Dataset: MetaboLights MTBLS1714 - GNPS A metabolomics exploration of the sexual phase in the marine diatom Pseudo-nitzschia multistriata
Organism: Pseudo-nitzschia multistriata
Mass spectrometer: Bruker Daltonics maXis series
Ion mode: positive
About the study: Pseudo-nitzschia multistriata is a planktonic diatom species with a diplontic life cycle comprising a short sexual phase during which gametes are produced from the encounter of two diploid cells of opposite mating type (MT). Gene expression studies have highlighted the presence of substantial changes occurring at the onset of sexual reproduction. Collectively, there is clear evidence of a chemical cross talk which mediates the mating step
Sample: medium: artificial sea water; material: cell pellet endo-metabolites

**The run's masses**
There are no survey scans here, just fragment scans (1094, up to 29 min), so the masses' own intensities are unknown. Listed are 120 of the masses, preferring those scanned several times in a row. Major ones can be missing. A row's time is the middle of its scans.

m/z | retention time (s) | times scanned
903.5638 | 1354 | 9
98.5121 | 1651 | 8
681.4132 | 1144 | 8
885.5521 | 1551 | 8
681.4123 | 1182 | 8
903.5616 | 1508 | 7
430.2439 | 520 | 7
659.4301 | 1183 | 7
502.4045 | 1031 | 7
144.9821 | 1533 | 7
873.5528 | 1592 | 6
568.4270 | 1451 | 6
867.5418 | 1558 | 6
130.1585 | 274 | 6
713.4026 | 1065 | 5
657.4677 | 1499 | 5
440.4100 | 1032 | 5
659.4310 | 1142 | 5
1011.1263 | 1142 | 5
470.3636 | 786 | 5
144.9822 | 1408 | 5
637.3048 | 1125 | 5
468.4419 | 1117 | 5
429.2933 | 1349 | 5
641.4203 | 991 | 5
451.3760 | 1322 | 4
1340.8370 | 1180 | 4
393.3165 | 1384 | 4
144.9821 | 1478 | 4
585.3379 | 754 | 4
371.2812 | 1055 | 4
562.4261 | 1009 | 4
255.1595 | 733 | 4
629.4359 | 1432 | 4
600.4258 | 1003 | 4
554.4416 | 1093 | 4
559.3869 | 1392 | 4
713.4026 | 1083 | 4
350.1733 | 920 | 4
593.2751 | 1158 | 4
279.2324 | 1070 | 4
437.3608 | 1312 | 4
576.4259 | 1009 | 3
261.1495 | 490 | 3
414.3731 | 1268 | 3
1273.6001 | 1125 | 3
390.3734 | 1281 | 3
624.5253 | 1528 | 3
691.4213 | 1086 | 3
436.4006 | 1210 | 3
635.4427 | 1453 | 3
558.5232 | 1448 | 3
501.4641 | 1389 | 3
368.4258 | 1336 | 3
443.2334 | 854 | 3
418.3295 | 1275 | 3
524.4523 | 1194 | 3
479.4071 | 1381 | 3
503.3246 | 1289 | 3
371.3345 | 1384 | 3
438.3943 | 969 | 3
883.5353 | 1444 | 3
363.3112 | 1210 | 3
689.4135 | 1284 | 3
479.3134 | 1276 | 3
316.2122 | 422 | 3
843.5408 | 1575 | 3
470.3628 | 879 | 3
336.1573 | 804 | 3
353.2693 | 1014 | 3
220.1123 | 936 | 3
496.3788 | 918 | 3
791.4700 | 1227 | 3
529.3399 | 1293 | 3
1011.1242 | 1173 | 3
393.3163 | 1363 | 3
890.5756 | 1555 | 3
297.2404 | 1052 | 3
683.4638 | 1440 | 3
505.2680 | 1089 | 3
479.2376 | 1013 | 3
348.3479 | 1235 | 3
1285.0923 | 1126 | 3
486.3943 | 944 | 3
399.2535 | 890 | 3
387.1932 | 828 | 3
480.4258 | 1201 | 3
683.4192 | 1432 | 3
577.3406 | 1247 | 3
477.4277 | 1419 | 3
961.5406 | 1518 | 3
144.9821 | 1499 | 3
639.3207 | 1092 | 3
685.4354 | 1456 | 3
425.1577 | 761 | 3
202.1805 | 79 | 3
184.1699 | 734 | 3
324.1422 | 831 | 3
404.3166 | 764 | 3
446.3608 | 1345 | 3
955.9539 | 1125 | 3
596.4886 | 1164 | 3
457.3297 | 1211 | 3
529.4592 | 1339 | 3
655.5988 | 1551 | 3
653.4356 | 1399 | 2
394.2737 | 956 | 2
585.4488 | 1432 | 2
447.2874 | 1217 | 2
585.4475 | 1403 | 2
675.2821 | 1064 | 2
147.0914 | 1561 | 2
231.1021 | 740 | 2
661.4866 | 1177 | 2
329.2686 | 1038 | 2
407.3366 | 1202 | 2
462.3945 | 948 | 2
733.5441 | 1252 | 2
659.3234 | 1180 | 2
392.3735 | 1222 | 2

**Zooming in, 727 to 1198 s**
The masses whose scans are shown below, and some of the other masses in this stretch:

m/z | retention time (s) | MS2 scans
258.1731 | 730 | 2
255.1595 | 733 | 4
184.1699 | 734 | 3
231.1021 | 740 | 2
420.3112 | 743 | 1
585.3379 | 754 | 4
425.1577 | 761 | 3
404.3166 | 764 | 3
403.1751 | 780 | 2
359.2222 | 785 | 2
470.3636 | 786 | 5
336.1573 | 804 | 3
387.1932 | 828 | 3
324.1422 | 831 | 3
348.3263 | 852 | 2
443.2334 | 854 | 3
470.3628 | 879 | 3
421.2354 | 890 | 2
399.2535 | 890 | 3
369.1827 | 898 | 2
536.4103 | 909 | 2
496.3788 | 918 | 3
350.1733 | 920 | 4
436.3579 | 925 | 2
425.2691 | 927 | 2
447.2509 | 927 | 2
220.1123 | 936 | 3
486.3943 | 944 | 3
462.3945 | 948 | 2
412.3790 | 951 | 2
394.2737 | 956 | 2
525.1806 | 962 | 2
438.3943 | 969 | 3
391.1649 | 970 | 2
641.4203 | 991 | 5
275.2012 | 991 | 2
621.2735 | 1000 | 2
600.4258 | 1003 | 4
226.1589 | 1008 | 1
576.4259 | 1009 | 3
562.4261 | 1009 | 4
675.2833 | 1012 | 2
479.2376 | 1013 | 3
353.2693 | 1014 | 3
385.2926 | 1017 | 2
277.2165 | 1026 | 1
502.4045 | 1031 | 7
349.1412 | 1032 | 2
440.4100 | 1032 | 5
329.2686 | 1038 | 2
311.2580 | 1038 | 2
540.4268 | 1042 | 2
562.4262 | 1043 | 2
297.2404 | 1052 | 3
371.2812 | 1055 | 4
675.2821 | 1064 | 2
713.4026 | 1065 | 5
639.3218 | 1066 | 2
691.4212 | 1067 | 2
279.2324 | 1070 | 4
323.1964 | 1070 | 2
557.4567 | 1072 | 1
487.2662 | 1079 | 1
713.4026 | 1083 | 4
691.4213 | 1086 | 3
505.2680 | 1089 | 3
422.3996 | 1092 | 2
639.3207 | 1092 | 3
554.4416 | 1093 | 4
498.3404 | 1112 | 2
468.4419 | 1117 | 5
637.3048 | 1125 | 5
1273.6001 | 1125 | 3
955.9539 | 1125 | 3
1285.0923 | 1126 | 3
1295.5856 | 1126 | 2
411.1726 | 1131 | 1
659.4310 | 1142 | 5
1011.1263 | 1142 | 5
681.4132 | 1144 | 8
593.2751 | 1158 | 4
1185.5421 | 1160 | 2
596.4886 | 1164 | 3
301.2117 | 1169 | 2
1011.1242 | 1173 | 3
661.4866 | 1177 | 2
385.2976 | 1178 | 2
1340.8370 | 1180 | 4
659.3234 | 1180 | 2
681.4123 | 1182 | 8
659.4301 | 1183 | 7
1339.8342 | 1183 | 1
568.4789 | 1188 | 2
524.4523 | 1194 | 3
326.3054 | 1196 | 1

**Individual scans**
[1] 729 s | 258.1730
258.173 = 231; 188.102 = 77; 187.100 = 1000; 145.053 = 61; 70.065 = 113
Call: Small ions: 70.065 C4H8N+. Candidate ion formulas, none certain: C13H25ClN3+, score 0.09. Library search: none.

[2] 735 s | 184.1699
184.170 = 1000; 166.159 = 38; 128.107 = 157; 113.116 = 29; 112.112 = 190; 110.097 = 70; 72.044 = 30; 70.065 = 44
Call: Ion C11H22NO+, likely [M+H]+ of C11H21NO; structure open. Estimated probability 0.94.
Peaks: 70.065: C4H8N+; 72.044: C3H6NO+; 110.097: C7H12N+ (C4H10O lost); 112.112: C7H14N+ (C4H8O lost); 128.107: C7H14NO+ (C4H8 lost); 166.159: C11H20N+ (H2O lost); 184.170: precursor

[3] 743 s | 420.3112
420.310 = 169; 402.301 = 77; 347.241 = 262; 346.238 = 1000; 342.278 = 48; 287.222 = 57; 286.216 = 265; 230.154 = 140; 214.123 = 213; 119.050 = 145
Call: The ion is C25H42NO4+. Estimated probability 0.98.
Peaks: 119.050: C8H7O+; 214.123: C14H16NO+; 230.154: C15H20NO+; 286.216: C19H28NO+; 342.278: C23H36NO+ (C2H6O3 lost); 346.238: C21H32NO3+ (C4H10O lost); 402.301: C25H40NO3+ (H2O lost); 420.310: precursor

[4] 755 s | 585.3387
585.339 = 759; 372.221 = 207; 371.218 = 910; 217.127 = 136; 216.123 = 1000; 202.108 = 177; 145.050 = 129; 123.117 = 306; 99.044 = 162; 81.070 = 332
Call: Tentative composition C29H49N2O10+. Estimated probability 0.58.
Peaks: 81.070: C6H9+; 99.044: C5H7O2+; 123.117: C9H15+; 145.050: C6H9O4+; 202.108: C9H16NO4+; 216.123: C10H18NO4+; 371.218: C18H31N2O6+; 585.339: precursor

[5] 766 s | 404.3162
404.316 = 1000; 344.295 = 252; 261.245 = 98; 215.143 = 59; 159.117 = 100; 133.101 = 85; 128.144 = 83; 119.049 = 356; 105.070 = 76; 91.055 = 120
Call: The ion is C25H42NO3+. Estimated probability 0.99.
Peaks: 91.055: C7H7+; 105.070: C8H9+; 119.049: C8H7O+; 128.144: C8H18N+; 133.101: C10H13+; 159.117: C12H15+; 215.143: C15H19O+; 261.245: C18H31N+•; 344.295: C23H38NO+ (C2H4O2 lost); 404.316: precursor

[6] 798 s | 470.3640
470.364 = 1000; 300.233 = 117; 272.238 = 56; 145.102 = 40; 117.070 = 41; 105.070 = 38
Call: The ion is C30H48NO3+. Estimated probability 0.99.
Chance of each structure for C30H47NO3 [M+H]+: 0.14 CC(C)C1CCC2(C)C3CCC45CCCC4C2(CCC2C4(C)CCC(O)C2(C)C(=O)O4)C1N5C3; 0.06 CC(C)C1CCC2(C)C3CCC45CCCC4C2(CCC2C4(C)CCCC2(C)C(=O)O4)C1N5C3O (in silico); 0.80 something else
Peaks: 105.070: C8H9+; 117.070: C9H9+; 145.102: C11H13+; 272.238: C19H30N+; 300.233: C20H30NO+; 470.364: precursor

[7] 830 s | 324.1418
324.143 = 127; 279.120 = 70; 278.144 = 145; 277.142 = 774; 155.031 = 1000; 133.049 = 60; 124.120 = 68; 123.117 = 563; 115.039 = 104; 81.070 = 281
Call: Ion C14H23NNaO6+, likely [M+Na]+ of C14H23NO6; structure open. Estimated probability 0.97. Likely class: Fatty Acyls.
Peaks: 81.070: C6H9+; 115.039: C5H7O3+; 123.117: C9H15+; 133.049: C5H9O4+; 155.031: C5H8NaO4+; 279.120: C13H20NaO5+ (CH3NO lost); 324.143: precursor

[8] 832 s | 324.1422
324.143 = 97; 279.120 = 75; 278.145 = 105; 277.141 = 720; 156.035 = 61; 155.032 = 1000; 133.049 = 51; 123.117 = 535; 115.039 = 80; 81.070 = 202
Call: Ion C14H23NNaO6+, likely [M+Na]+ of C14H23NO6; structure open. Estimated probability 0.97. Likely class: Fatty Acyls.
Peaks: 81.070: C6H9+; 115.039: C5H7O3+; 123.117: C9H15+; 133.049: C5H9O4+; 155.032: C5H8NaO4+; 279.120: C13H20NaO5+ (CH3NO lost); 324.143: precursor

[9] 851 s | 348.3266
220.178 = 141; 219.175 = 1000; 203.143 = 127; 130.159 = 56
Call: The ion is C23H42NO+. Estimated probability 1.00. Likely class: Benzene and substituted derivatives.
Peaks: 130.159: C8H20N+; 219.175: C15H23O+

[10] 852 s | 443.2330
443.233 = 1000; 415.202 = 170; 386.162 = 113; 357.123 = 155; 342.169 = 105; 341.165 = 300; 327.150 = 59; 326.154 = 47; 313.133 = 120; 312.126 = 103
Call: C28H30N2O3, [M+H]+: Rhodamine 6g or an isomer (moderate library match). CCN=c1cc2oc3cc(NCC)c(C)cc3c(-c3ccccc3C(=O)OCC)c-2cc1C. Belongs to Organoheterocyclic compounds > Benzopyrans.
Peaks: 312.126: C21H16N2O+•; 313.133: C21H17N2O+; 326.154: C23H20NO+; 327.150: C22H19N2O+; 341.165: C23H21N2O+; 357.123: C22H17N2O3+ (C6H14 lost); 386.162: C24H22N2O3+•; 415.202: C26H27N2O3+ (C2H4 lost); 443.233: precursor

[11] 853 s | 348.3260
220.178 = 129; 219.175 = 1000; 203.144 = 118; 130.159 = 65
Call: The ion is C23H42NO+. Estimated probability 1.00. Likely class: Benzene and substituted derivatives.
Peaks: 130.159: C8H20N+; 219.175: C15H23O+

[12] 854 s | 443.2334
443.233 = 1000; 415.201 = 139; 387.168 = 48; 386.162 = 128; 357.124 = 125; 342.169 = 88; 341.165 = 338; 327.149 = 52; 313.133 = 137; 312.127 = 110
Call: [M+H]+ of Rhodamine 6g (C28H30N2O3); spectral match. CCN=c1cc2oc3cc(NCC)c(C)cc3c(-c3ccccc3C(=O)OCC)c-2cc1C. Compound class: Benzopyrans.
Peaks: 312.127: C21H16N2O+•; 313.133: C21H17N2O+; 327.149: C22H19N2O+; 341.165: C23H21N2O+; 357.124: C22H17N2O3+ (C6H14 lost); 386.162: C24H22N2O3+•; 415.201: C26H27N2O3+ (C2H4 lost); 443.233: precursor

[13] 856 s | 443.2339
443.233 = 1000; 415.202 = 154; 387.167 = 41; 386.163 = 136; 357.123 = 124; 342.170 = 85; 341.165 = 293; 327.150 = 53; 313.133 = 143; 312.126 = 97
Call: Level 2: Rhodamine 6g | C28H30N2O3 | [M+H]+ | O=C(OCC)c1ccccc1-c1c2cc(C)c(=NCC)cc-2oc2cc(NCC)c(C)cc12. Compound class: Organoheterocyclic compounds > Benzopyrans.
Peaks: 312.126: C21H16N2O+•; 313.133: C21H17N2O+; 327.150: C22H19N2O+; 341.165: C23H21N2O+; 357.123: C22H17N2O3+ (C6H14 lost); 386.163: C24H22N2O3+•; 415.202: C26H27N2O3+ (C2H4 lost); 443.233: precursor

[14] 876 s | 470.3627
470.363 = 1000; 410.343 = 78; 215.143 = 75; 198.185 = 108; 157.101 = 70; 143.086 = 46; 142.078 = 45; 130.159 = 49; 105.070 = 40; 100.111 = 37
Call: Tentative composition C30H48NO3+. Estimated probability 0.69.
Peaks: 100.111: C6H14N+; 105.070: C8H9+; 130.159: C8H20N+; 142.078: C11H10+•; 143.086: C11H11+; 157.101: C12H13+; 198.185: C12H24NO+; 215.143: C15H19O+; 410.343: C28H44NO+ (C2H4O2 lost); 470.363: precursor

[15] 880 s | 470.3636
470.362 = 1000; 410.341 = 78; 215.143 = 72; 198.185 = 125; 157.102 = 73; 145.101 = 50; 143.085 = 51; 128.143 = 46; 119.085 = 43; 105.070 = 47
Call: The ion is C30H48NO3+. Estimated probability 0.97.
Peaks: 105.070: C8H9+; 119.085: C9H11+; 128.143: C8H18N+; 143.085: C11H11+; 145.101: C11H13+; 157.102: C12H13+; 198.185: C12H24NO+; 215.143: C15H19O+; 410.341: C28H44NO+ (C2H4O2 lost); 470.362: precursor

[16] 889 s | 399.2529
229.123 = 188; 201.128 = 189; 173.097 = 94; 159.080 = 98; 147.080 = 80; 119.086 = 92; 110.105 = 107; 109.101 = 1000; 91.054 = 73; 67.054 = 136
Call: The ion is C25H35O4+. Estimated probability 0.97. Likely class: Prenol lipids.
Peaks: 67.054: C5H7+; 91.054: C7H7+; 109.101: C8H13+; 119.086: C9H11+; 147.080: C10H11O+; 159.080: C11H11O+; 173.097: C12H13O+; 201.128: C14H17O+; 229.123: C15H17O2+

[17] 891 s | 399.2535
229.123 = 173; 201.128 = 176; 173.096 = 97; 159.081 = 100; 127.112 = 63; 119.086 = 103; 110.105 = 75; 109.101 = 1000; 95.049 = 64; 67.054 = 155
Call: The ion is C25H35O4+. Estimated probability 0.97. Likely class: Prenol lipids.
Peaks: 67.054: C5H7+; 95.049: C6H7O+; 109.101: C8H13+; 119.086: C9H11+; 127.112: C8H15O+; 159.081: C11H11O+; 173.096: C12H13O+; 201.128: C14H17O+; 229.123: C15H17O2+

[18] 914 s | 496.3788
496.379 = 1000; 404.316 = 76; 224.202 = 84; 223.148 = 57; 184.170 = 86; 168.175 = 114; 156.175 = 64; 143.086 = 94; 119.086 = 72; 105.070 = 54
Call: Tentative composition C32H50NO3+. Estimated probability 0.82.
Peaks: 105.070: C8H9+; 119.086: C9H11+; 143.086: C11H11+; 156.175: C10H22N+; 168.175: C11H22N+; 184.170: C11H22NO+; 223.148: C17H19+; 224.202: C14H26NO+; 404.316: C25H42NO3+ (C7H8 lost); 496.379: precursor

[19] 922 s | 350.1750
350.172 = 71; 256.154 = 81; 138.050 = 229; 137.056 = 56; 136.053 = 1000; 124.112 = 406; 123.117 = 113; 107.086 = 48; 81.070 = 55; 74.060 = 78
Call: The ion is best explained as C22H24NO3+.
Peaks: 74.060: C3H8NO+; 81.070: C6H9+; 107.086: C8H11+; 123.117: C9H15+; 124.112: C8H14N+; 136.053: C8H8O2+•; 350.172: precursor

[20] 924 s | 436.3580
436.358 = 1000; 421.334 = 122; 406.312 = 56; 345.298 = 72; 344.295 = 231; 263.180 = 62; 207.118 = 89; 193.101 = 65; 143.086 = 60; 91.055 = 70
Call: C30H46NO+ fits the precursor's mass; [M+H]+ of C30H45NO. Structure not assigned.
Peaks: 91.055: C7H7+; 143.086: C11H11+; 193.101: C15H13+; 207.118: C16H15+; 263.180: C20H23+; 344.295: C23H38NO+ (C7H8 lost); 406.312: C28H40NO+ (C2H6 lost); 421.334: C29H43NO+•; 436.358: precursor

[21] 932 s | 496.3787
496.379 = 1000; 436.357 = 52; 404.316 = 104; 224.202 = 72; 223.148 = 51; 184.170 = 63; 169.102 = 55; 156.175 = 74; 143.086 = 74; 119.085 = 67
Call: Tentative composition C32H50NO3+. Estimated probability 0.82.
Peaks: 119.085: C9H11+; 143.086: C11H11+; 156.175: C10H22N+; 169.102: C13H13+; 184.170: C11H22NO+; 223.148: C17H19+; 404.316: C25H42NO3+ (C7H8 lost); 436.357: C30H46NO+ (C2H4O2 lost); 496.379: precursor

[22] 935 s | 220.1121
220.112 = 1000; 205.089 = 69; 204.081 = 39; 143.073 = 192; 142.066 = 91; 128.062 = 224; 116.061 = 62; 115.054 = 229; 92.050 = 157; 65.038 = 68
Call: The ion is C16H14N+. Estimated probability 1.00. Likely class: Naphthalenes.
Peaks: 65.038: C5H5+; 92.050: C6H6N+; 115.054: C9H7+; 116.061: C9H8+•; 128.062: C10H8+•; 142.066: C10H8N+ (C6H6 lost); 143.073: C10H9N+•; 204.081: C15H10N+ (CH4 lost); 205.089: C15H11N+•; 220.112: precursor

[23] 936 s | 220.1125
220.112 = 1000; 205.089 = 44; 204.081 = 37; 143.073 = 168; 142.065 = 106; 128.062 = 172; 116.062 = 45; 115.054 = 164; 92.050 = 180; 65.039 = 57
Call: The ion is C16H14N+. Estimated probability 1.00. Likely class: Naphthalenes.
Peaks: 65.039: C5H5+; 92.050: C6H6N+; 115.054: C9H7+; 116.062: C9H8+•; 128.062: C10H8+•; 142.065: C10H8N+ (C6H6 lost); 143.073: C10H9N+•; 204.081: C15H10N+ (CH4 lost); 205.089: C15H11N+•; 220.112: precursor

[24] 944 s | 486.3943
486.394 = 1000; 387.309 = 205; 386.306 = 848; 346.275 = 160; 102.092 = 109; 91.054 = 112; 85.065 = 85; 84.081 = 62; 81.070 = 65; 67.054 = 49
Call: Ion C31H52NO3+, likely [M+H]+ of C31H51NO3; structure open. Estimated probability 0.73.
Chance of each structure for C31H51NO3 [M+H]+: 0.19 CCC=CCC=CCC=CCC=CCC=CCCCC(=O)OCCN1C(C)(C)CC(O)CC1(C)C (in silico); 0.81 something else
Peaks: 67.054: C5H7+; 81.070: C6H9+; 84.081: C5H10N+; 85.065: C5H9O+; 91.054: C7H7+; 102.092: C5H12NO+; 346.275: C22H36NO2+; 386.306: C25H40NO2+; 486.394: precursor

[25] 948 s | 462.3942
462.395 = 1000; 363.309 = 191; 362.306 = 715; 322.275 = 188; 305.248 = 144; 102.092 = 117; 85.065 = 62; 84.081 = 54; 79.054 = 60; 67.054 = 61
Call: Tentative composition C29H52NO3+. Estimated probability 0.74.
Chance of each structure for C29H51NO3 [M+H]+: 0.16 CCC=CCC=CCC=CCCCCCCCC(=O)OCCN1C(C)(C)CC(O)CC1(C)C (in silico); 0.84 something else
Peaks: 67.054: C5H7+; 79.054: C6H7+; 84.081: C5H10N+; 85.065: C5H9O+; 102.092: C5H12NO+; 305.248: C20H33O2+; 322.275: C20H36NO2+; 362.306: C23H40NO2+; 462.395: precursor

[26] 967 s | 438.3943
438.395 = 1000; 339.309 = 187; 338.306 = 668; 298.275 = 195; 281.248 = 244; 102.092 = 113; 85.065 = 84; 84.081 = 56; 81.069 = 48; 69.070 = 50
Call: Ion C27H52NO3+, likely [M+H]+ of C27H51NO3; structure open. Estimated probability 0.82.
Peaks: 69.070: C5H9+; 81.069: C6H9+; 84.081: C5H10N+; 85.065: C5H9O+; 102.092: C5H12NO+; 281.248: C18H33O2+; 298.275: C18H36NO2+; 338.306: C21H40NO2+; 438.395: precursor

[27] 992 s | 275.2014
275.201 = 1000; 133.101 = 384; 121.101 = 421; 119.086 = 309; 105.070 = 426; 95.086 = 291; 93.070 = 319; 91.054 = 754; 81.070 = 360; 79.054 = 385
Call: The ion is C18H27O2+. Estimated probability 1.00. Likely class: Fatty Acyls.
Peaks: 79.054: C6H7+; 81.070: C6H9+; 91.054: C7H7+; 93.070: C7H9+; 95.086: C7H11+; 105.070: C8H9+; 119.086: C9H11+; 121.101: C9H13+; 133.101: C10H13+; 275.201: precursor

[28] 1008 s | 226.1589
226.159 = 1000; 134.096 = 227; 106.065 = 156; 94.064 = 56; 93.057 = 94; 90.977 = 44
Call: The ion is C16H20N+. Estimated probability 1.00.
Peaks: 93.057: C6H7N+•; 94.064: C6H8N+; 106.065: C7H8N+; 134.096: C9H12N+ (C7H8 lost); 226.159: precursor

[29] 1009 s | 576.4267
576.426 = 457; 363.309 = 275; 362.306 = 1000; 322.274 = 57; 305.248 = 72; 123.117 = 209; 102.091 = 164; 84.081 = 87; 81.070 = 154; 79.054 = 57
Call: Level 4: C34H58NO6+.
Peaks: 79.054: C6H7+; 81.070: C6H9+; 123.117: C9H15+; 305.248: C20H33O2+; 322.274: C20H36NO2+; 362.306: C23H40NO2+; 576.426: precursor

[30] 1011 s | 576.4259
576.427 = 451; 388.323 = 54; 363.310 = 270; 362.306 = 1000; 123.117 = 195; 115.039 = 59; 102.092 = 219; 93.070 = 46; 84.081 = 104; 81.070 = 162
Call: Level 4: C34H58NO6+.
Peaks: 81.070: C6H9+; 93.070: C7H9+; 115.039: C5H7O3+; 123.117: C9H15+; 362.306: C23H40NO2+; 388.323: C25H42NO2+; 576.427: precursor

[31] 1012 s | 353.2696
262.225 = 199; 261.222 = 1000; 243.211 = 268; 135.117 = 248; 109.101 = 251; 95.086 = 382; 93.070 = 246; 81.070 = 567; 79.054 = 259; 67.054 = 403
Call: A weak lead: MG 18:3, C21H36O4, [M+H]+. Estimated probability 0.57.
Peaks: 67.054: C5H7+; 79.054: C6H7+; 81.070: C6H9+; 93.070: C7H9+; 95.086: C7H11+; 109.101: C8H13+; 135.117: C10H15+; 243.211: C18H27+; 261.222: C18H29O+ (C3H8O3 lost)

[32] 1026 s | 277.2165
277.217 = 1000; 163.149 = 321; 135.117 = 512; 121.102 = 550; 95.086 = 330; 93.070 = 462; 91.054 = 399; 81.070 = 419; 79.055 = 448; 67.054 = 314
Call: The ion is C18H29O2+. Estimated probability 1.00.
Peaks: 67.054: C5H7+; 79.055: C6H7+; 81.070: C6H9+; 91.054: C7H7+; 93.070: C7H9+; 95.086: C7H11+; 121.102: C9H13+; 135.117: C10H15+; 163.149: C12H19+; 277.217: precursor

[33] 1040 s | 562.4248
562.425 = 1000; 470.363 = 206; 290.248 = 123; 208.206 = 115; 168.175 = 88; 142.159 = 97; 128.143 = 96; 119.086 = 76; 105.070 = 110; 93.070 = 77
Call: Candidate ion formulas, none certain: C30H61NO6P+, score 0.53; C37H56NO3+, score 0.31. Top candidate: [M+H]+ of C30H60NO6P. Assuming C30H61NO6P+: assigned ions: 470.363 C23H53NO6P+, 290.248 C19H32NO+, 208.206 C14H26N+, 168.175 C11H22N+, 142.159 C9H20N+, 128.143 C8H18N+, 119.086 C9H11+, 105.070 C8H9+, 93.070 C7H9+. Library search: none.

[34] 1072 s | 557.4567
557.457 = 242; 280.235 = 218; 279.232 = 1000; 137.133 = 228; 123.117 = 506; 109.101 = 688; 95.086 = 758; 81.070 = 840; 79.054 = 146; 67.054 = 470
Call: The ion is C36H61O4+. Estimated probability 1.00. Likely class: Fatty Acyls.
Peaks: 67.054: C5H7+; 79.054: C6H7+; 81.070: C6H9+; 95.086: C7H11+; 109.101: C8H13+; 123.117: C9H15+; 137.133: C10H17+; 279.232: C18H31O2+; 557.457: precursor

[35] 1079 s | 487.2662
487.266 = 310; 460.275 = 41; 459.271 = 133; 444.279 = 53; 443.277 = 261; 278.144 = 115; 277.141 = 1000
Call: Tentative composition C26H40NaO7+. Estimated probability 0.56.
Chance of each structure for C26H40O7 [M+Na]+: 0.46 Lasiojasmonate C, CCC=CCC1C(=O)CCC1CC(=O)OCC1C(C)OC(OCC2C(C)OC(=O)C2C)C1C; 0.54 something else
Peaks: 277.141: C14H22NaO4+; 443.277: C25H40NaO5+ (CO2 lost); 459.271: C25H40NaO6+ (CO lost); 487.266: precursor

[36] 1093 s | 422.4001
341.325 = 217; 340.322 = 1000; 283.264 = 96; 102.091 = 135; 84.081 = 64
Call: The ion is C27H52NO2+. Estimated probability 0.96.
Peaks: 84.081: C5H10N+; 102.091: C5H12NO+; 283.264: C18H35O2+; 340.322: C21H42NO2+ (C6H10 lost)

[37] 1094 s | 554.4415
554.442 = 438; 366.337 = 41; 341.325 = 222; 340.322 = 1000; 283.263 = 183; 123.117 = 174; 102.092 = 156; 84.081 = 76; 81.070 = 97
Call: The ion is C32H60NO6+. Estimated probability 0.96. Likely class: Fatty Acyls.
Peaks: 81.070: C6H9+; 84.081: C5H10N+; 102.092: C5H12NO+; 123.117: C9H15+; 283.263: C18H35O2+; 340.322: C21H42NO2+; 366.337: C23H44NO2+; 554.442: precursor

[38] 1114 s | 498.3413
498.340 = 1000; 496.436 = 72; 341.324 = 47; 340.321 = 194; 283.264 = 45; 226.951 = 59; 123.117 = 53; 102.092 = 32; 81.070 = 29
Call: Small ions: 123.117 C9H15+, 102.092 C5H12NO+, 81.070 C6H9+. No formula scored well. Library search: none.

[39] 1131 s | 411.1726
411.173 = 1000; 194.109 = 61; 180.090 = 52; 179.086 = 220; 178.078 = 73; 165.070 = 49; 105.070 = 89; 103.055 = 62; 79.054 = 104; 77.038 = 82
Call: Ion C24H28O4P+, likely [M+H]+ of C24H27O4P; structure open. Estimated probability 0.96. Likely class: Organic phosphoric acids and derivatives.
Chance of each structure for C24H27O4P [M+H]+: 0.27 tris(3,5-dimethylphenyl) phosphate, Cc1cc(C)cc(OP(=O)(Oc2cc(C)cc(C)c2)Oc2cc(C)cc(C)c2)c1; 0.19 tris(2,4-dimethylphenyl) phosphate, Cc1ccc(OP(=O)(Oc2ccc(C)cc2C)Oc2ccc(C)cc2C)c(C)c1; 0.09 tris(3,4-dimethylphenyl) phosphate, Cc1ccc(OP(=O)(Oc2ccc(C)c(C)c2)Oc2ccc(C)c(C)c2)cc1C; 0.08 tris(2,6-dimethylphenyl) phosphate, Cc1cccc(C)c1OP(=O)(Oc1c(C)cccc1C)Oc1c(C)cccc1C; 0.06 tris(2,5-dimethylphenyl) phosphate, Cc1ccc(C)c(OP(=O)(Oc2cc(C)ccc2C)Oc2cc(C)ccc2C)c1; 0.31 something else
Peaks: 77.038: C6H5+; 79.054: C6H7+; 103.055: C8H7+; 105.070: C8H9+; 165.070: C13H9+; 178.078: C14H10+•; 179.086: C14H11+; 194.109: C15H14+•; 411.173: precursor

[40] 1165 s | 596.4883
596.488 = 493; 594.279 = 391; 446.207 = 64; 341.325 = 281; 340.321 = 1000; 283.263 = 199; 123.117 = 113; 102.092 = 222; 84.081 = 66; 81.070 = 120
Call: Small ions: 123.117 C9H15+, 102.092 C5H12NO+, 84.081 C5H10N+, 81.070 C6H9+. No formula scored well. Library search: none.

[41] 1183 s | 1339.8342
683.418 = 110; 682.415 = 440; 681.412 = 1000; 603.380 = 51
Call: The ion is C84H116NaO12+. Some main peaks are unassigned, so the spectrum may be mixed.

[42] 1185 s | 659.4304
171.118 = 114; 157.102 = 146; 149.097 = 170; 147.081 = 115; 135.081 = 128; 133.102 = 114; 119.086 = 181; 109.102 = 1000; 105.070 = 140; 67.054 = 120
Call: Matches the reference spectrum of Fucoxanthin. Formula C42H58O6, ion [M+H]+, structure CC(=O)OC1CC(C)(C)C(=C=CC(C)=CC=CC(C)=CC=CC=C(C)C=CC=C(C)C(=O)CC23OC2(C)CC(O)CC3(C)C)C(C)(O)C1. Belongs to Prenol lipids.
Peaks: 67.054: C5H7+; 105.070: C8H9+; 109.102: C8H13+; 119.086: C9H11+; 133.102: C10H13+; 135.081: C9H11O+; 147.081: C10H11O+; 149.097: C10H13O+; 157.102: C12H13+; 171.118: C13H15+

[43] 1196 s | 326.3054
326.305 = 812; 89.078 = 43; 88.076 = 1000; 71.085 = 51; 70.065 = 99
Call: Ion C20H40NO2+, likely [M+H]+ of C20H39NO2; structure open. Estimated probability 0.95.
Peaks: 70.065: C4H8N+; 71.085: C5H11+; 88.076: C4H10NO+; 326.305: precursor

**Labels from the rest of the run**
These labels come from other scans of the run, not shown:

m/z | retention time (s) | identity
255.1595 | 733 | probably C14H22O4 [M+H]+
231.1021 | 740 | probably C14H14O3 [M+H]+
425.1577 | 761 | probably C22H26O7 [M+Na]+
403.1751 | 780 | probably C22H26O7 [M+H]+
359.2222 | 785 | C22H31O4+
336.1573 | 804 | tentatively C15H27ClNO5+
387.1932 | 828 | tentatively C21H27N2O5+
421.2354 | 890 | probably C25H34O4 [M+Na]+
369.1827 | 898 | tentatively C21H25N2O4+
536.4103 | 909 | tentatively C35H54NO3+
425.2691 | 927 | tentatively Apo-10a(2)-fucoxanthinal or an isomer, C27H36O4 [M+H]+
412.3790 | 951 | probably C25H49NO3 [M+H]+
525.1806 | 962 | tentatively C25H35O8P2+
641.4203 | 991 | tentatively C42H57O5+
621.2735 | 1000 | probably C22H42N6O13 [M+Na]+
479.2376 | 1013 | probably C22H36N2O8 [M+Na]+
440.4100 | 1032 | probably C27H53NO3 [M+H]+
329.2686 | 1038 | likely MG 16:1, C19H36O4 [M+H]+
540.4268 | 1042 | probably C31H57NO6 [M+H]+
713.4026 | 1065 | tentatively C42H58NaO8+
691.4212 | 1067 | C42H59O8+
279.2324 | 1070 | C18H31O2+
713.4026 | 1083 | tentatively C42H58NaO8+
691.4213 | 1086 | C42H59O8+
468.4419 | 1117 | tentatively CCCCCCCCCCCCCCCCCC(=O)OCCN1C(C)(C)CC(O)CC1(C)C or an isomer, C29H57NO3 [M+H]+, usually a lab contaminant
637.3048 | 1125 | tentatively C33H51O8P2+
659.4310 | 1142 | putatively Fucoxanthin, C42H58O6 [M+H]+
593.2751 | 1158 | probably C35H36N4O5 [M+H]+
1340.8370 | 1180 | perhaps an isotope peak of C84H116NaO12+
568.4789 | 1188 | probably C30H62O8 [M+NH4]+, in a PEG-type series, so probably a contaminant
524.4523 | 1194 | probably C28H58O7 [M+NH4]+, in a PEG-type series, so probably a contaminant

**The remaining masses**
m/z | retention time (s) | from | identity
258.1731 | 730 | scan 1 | unknown
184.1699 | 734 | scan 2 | probably C11H21NO [M+H]+
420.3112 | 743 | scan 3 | C25H42NO4+
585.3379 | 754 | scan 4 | tentatively C29H49N2O10+
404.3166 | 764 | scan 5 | C25H42NO3+
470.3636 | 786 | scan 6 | C30H48NO3+
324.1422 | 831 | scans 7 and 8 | probably C14H23NO6 [M+Na]+
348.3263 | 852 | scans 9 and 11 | C23H42NO+
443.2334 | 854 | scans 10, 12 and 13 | putatively Rhodamine 6g, C28H30N2O3 [M+H]+, usually a lab contaminant
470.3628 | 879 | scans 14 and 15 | tentatively C30H48NO3+
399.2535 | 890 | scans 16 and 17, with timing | probably [M+H]+ of the molecule that gives 421.2354 (C25H34O4)
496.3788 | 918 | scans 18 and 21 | tentatively C32H50NO3+
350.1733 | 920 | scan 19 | C22H24NO3+
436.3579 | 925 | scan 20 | probably C30H45NO [M+H]+
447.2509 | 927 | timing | probably [M+Na]+ of the molecule that gives 425.2691 (tentatively Apo-10a(2)-fucoxanthinal or an isomer)
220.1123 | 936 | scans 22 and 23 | C16H14N+
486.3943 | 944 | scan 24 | probably C31H51NO3 [M+H]+
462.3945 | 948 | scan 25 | tentatively C29H52NO3+
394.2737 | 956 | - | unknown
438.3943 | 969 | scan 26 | probably C27H51NO3 [M+H]+
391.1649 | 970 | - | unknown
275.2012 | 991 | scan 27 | C18H27O2+
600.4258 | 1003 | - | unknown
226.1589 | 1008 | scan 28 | C16H20N+
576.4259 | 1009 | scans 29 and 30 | C34H58NO6+
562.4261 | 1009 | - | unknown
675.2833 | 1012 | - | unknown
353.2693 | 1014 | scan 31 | tentatively MG 18:3, C21H36O4 [M+H]+
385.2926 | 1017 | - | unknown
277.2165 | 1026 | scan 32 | C18H29O2+
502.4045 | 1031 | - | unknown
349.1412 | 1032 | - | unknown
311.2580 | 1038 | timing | probably [M+H-H2O]+ of the molecule that gives 329.2686 (likely MG 16:1)
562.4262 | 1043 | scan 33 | unknown
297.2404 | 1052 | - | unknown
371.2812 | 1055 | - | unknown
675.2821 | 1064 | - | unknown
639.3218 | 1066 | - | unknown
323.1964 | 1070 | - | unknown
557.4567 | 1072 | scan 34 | C36H61O4+
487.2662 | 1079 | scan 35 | tentatively C26H40NaO7+
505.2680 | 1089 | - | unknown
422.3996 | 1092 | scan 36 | C27H52NO2+
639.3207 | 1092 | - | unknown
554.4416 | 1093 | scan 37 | C32H60NO6+
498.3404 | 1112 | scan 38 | unknown
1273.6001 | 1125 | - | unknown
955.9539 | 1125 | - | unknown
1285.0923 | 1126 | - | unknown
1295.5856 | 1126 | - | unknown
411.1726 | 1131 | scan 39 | probably C24H27O4P [M+H]+
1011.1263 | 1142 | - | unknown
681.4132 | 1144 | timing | probably [M+Na]+ of the molecule that gives 659.4310 (putatively Fucoxanthin)
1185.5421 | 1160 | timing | probably [2M+H]+ of the molecule that gives 593.2751 (C35H36N4O5)
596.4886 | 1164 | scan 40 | unknown
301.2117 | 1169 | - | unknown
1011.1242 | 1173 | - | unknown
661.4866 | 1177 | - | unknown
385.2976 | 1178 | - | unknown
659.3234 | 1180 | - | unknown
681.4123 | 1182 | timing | probably [M+Na]+ of the molecule that gives 659.4301 (putatively Fucoxanthin)
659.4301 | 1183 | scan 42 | putatively Fucoxanthin, C42H58O6 [M+H]+
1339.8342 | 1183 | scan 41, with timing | probably [2M+Na]+ of the molecule that gives 659.4301 (putatively Fucoxanthin)
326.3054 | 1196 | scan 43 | probably C20H39NO2 [M+H]+

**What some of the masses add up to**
- At 890 s, 2 masses probably come from one molecule, C25H34O4: 421.2354 [M+Na]+ and 399.2535 [M+H]+.
- At 927 s, 2 masses probably come from one molecule, tentatively Apo-10a(2)-fucoxanthinal or an isomer (C27H36O4): 425.2691 [M+H]+ and 447.2509 [M+Na]+.
- At 1038 s, 2 masses probably come from one molecule, likely MG 16:1 (C19H36O4): 329.2686 [M+H]+ and 311.2580 [M+H-H2O]+.
- At 1142 s, 2 masses probably come from one molecule, putatively Fucoxanthin (C42H58O6): 659.4310 [M+H]+ and 681.4132 [M+Na]+.
- At 1158 s, 2 masses probably come from one molecule, C35H36N4O5: 593.2751 [M+H]+ and 1185.5421 [2M+H]+.
- At 1183 s, 3 masses probably come from one molecule, putatively Fucoxanthin (C42H58O6): 659.4301 [M+H]+, 681.4123 [M+Na]+ and 1339.8342 [2M+Na]+.